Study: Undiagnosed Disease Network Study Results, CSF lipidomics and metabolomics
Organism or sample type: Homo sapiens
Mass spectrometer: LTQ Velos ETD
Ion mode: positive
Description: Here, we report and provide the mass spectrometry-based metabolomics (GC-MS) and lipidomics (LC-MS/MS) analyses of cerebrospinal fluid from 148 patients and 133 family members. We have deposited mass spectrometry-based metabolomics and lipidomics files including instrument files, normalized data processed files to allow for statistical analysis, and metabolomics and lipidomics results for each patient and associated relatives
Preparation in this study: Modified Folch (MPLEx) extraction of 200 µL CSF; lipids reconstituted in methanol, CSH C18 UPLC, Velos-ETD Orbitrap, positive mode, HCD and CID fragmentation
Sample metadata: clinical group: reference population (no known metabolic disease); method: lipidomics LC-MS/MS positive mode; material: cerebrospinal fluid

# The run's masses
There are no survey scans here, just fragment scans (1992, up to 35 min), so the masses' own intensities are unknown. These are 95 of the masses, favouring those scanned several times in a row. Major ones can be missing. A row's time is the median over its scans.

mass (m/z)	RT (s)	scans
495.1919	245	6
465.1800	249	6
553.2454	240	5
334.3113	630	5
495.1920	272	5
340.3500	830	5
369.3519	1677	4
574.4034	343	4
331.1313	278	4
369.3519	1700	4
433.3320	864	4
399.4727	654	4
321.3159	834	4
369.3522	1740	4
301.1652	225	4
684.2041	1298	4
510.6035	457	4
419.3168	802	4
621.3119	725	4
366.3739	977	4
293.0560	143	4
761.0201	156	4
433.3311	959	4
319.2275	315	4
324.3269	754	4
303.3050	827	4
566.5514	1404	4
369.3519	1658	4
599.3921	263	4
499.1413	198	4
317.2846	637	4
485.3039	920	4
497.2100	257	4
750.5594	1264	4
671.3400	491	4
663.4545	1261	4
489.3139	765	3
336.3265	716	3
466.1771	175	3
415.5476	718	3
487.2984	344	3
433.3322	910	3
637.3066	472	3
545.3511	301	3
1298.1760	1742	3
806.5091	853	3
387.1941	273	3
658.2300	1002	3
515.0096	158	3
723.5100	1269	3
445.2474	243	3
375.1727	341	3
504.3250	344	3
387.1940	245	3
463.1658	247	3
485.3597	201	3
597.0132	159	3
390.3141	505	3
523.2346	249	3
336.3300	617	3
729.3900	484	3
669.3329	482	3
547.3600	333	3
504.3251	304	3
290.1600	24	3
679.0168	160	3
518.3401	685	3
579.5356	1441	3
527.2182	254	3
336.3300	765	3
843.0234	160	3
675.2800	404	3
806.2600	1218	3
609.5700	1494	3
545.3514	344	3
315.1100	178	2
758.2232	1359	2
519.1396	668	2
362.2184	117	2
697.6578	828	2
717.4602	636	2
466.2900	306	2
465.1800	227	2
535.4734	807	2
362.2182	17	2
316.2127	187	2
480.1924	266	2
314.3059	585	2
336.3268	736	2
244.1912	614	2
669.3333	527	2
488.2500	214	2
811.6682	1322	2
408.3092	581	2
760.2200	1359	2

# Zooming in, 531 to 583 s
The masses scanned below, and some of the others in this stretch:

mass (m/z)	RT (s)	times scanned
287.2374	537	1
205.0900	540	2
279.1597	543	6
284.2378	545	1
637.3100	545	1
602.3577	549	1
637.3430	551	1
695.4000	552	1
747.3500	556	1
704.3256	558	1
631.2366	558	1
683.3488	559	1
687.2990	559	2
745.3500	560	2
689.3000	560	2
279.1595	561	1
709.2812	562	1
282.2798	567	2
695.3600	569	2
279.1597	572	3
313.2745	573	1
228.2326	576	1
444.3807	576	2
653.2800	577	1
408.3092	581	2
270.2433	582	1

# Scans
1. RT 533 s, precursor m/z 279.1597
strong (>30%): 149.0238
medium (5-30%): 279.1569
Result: [M+H]+ of C16H22O4; a weak lead is Dibutyl phthalate, CCCCOC(=O)c1ccccc1C(=O)OCCCC or something close to it. (p = 0.52).
Peak assignments:
279.1569 = C16H23O4+ (precursor)
149.0238 = C8H5O3+

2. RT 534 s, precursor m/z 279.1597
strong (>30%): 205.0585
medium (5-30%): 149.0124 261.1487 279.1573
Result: Ion formula C16H23O4+; adduct and structure open. This scan alone may not settle the call. Some main peaks are unassigned, so the spectrum may be mixed.

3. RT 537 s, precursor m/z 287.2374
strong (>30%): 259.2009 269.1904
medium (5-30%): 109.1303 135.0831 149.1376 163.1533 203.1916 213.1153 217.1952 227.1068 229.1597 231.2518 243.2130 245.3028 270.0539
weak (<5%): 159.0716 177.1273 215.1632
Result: Ion formula C20H31O+; adduct and structure open. This scan alone may not settle the call.

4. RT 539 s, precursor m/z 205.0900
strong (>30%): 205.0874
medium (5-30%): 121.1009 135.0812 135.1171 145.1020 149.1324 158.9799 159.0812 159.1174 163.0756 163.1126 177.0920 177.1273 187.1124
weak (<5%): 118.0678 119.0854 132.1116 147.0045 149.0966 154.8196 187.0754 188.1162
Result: Not annotated.

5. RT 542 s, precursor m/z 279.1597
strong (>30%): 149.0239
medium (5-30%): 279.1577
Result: [M+H]+ of C16H22O4; a weak lead is Dibutyl phthalate, CCCCOC(=O)c1ccccc1C(=O)OCCCC or something close to it. (p = 0.51).
Peak assignments:
279.1577 = C16H23O4+ (precursor)
149.0239 = C8H5O3+

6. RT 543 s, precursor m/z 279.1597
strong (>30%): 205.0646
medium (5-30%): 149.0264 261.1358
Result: Best ion formula, uncertain: C16H23O4+. Some main peaks are unassigned, so the spectrum may be mixed.

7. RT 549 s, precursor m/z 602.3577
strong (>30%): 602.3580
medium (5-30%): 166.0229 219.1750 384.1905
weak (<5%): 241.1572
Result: [M+Na]+ of C34H49N3O5, probably Cn1c(=O)n(Cc2cc(C(C)(C)C)c(O)c(C(C)(C)C)c2)c(=O)n(Cc2cc(C(C)(C)C)c(O)c(C(C)(C)C)c2)c1=O. (p = 0.77).
Candidates for C34H49N3O5 [M+Na]+, with the chance of each:
Cn1c(=O)n(Cc2cc(C(C)(C)C)c(O)c(C(C)(C)C)c2)c(=O)n(Cc2cc(C(C)(C)C)c(O)c(C(C)(C)C)c2)c1=O (0.77)
something else (0.23)
Peak assignments:
602.3580 = C34H49N3NaO5+ (precursor)
384.1905 = C19H27N3NaO4+
241.1572 = C15H22NaO+
219.1750 = C15H23O+
166.0229 = C4H5N3NaO3+

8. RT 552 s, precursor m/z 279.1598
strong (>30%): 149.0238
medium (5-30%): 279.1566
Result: [M+H]+ of C16H22O4; a weak lead is Dibutyl phthalate, CCCCOC(=O)c1ccccc1C(=O)OCCCC or something close to it. (p = 0.52).
Peak assignments:
279.1566 = C16H23O4+ (precursor)
149.0238 = C8H5O3+

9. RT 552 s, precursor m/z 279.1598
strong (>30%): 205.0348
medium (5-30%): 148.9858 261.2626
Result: Ion formula C16H23O4+; adduct and structure open. This scan alone may not settle the call. Some main peaks are unassigned, so the spectrum may be mixed.

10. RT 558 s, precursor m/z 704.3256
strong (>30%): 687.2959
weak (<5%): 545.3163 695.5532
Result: Ranked ion formulas (unconfirmed): C40H46F3N3O3P+, score 0.51. The first would be C40H45F3N3O3P as [M+H]+.

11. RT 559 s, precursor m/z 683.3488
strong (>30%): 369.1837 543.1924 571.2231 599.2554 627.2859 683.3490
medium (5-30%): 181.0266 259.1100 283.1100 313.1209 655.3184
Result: Best ion formula, uncertain: C35H57O9P2+. This ion alone may not settle the call. (p = 0.68).
Peak assignments:
683.3490 = C35H57O9P2+ (precursor)
655.3184 = C33H53O9P2+ loss of C2H4
627.2859 = C31H49O9P2+ loss of C4H8
599.2554 = C29H45O9P2+ loss of C6H12
571.2231 = C27H41O9P2+
543.1924 = C25H37O9P2+
369.1837 = C19H30O5P+
313.1209 = C15H22O5P+
283.1100 = C14H20O4P+
259.1100 = C12H20O4P+
181.0266 = C5H10O5P+

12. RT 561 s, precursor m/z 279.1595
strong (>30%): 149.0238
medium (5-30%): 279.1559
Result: C16H23O4+; most likely C16H22O4 as [M+H]+. No structure assigned. (p = 0.95).
Peak assignments:
149.0238 = C8H5O3+

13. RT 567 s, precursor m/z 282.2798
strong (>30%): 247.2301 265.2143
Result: Best ion formula, uncertain: C18H36NO+. Some main peaks are unassigned, so the spectrum may be mixed.

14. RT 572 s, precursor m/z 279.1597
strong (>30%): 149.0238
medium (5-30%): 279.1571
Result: C16H23O4+; most likely C16H22O4 as [M+H]+. No structure assigned. (p = 0.99). Class: Benzene and substituted derivatives.
Peak assignments:
279.1571 = C16H23O4+ (precursor)
149.0238 = C8H5O3+

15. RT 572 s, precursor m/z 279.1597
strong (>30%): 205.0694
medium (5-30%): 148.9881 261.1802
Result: Ion formula C16H23O4+; adduct and structure open. This scan alone may not settle the call. Some main peaks are unassigned, so the spectrum may be mixed.

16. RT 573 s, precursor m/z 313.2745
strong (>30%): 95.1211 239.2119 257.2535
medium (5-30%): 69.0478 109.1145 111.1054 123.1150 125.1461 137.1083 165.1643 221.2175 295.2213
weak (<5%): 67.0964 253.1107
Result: Best ion formula, uncertain: C19H37O3+. This scan alone may not settle the call.

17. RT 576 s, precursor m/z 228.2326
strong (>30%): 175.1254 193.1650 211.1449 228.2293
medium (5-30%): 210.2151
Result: Ion formula C14H30NO+; adduct and structure open. This scan alone may not settle the call. Some main peaks are unassigned, so the spectrum may be mixed.

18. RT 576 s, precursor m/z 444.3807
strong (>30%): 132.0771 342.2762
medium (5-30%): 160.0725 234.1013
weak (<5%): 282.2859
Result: Ranked ion formulas (unconfirmed): C24H50N3O4+, score 0.69. The first would be C24H49N3O4 as [M+H]+. Under C24H50N3O4+: peaks explained: 342.2762 C18H36N3O3+, 160.0725 C5H10N3O3+, 132.0771 C4H10N3O2+.

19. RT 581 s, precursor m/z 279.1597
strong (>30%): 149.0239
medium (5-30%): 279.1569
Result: [M+H]+ of C16H22O4; a weak lead is Dibutyl phthalate, CCCCOC(=O)c1ccccc1C(=O)OCCCC or something close to it. (p = 0.51). Class: Benzene and substituted derivatives.
Peak assignments:
279.1569 = C16H23O4+ (precursor)
149.0239 = C8H5O3+

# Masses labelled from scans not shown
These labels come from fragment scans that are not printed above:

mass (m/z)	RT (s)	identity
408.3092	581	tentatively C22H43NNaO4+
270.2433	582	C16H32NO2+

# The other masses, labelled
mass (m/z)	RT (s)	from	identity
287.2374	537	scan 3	probably C20H31O+
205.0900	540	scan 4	unlabelled
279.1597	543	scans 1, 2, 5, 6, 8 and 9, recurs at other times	tentatively Dibutyl phthalate or an isomer, C16H22O4 [M+H]+, usually a lab contaminant (perhaps background, or a peak's tail)
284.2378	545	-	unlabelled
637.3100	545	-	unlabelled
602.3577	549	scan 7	likely Cn1c(=O)n(Cc2cc(C(C)(C)C)c(O)c(C(C)(C)C)c2)c(=O)n(Cc2cc(C(C)(C)C)c(O)c(C(C)(C)C)c2)c1=O, C34H49N3O5 [M+Na]+, usually a lab contaminant
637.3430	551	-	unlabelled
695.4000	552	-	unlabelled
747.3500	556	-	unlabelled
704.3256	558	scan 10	unlabelled
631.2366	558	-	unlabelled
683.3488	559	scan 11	tentatively C35H57O9P2+
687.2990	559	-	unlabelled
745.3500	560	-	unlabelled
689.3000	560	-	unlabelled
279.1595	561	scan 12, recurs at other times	probably C16H22O4 [M+H]+ (perhaps background, or a peak's tail)
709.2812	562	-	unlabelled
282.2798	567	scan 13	tentatively C18H36NO+ (the spectrum may be mixed)
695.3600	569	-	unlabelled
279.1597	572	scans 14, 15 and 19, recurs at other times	tentatively Dibutyl phthalate or an isomer, C16H22O4 [M+H]+, usually a lab contaminant (perhaps background, or a peak's tail)
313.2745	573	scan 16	tentatively C19H37O3+
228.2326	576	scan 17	probably C14H30NO+ (the spectrum may be mixed)
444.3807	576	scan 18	unlabelled
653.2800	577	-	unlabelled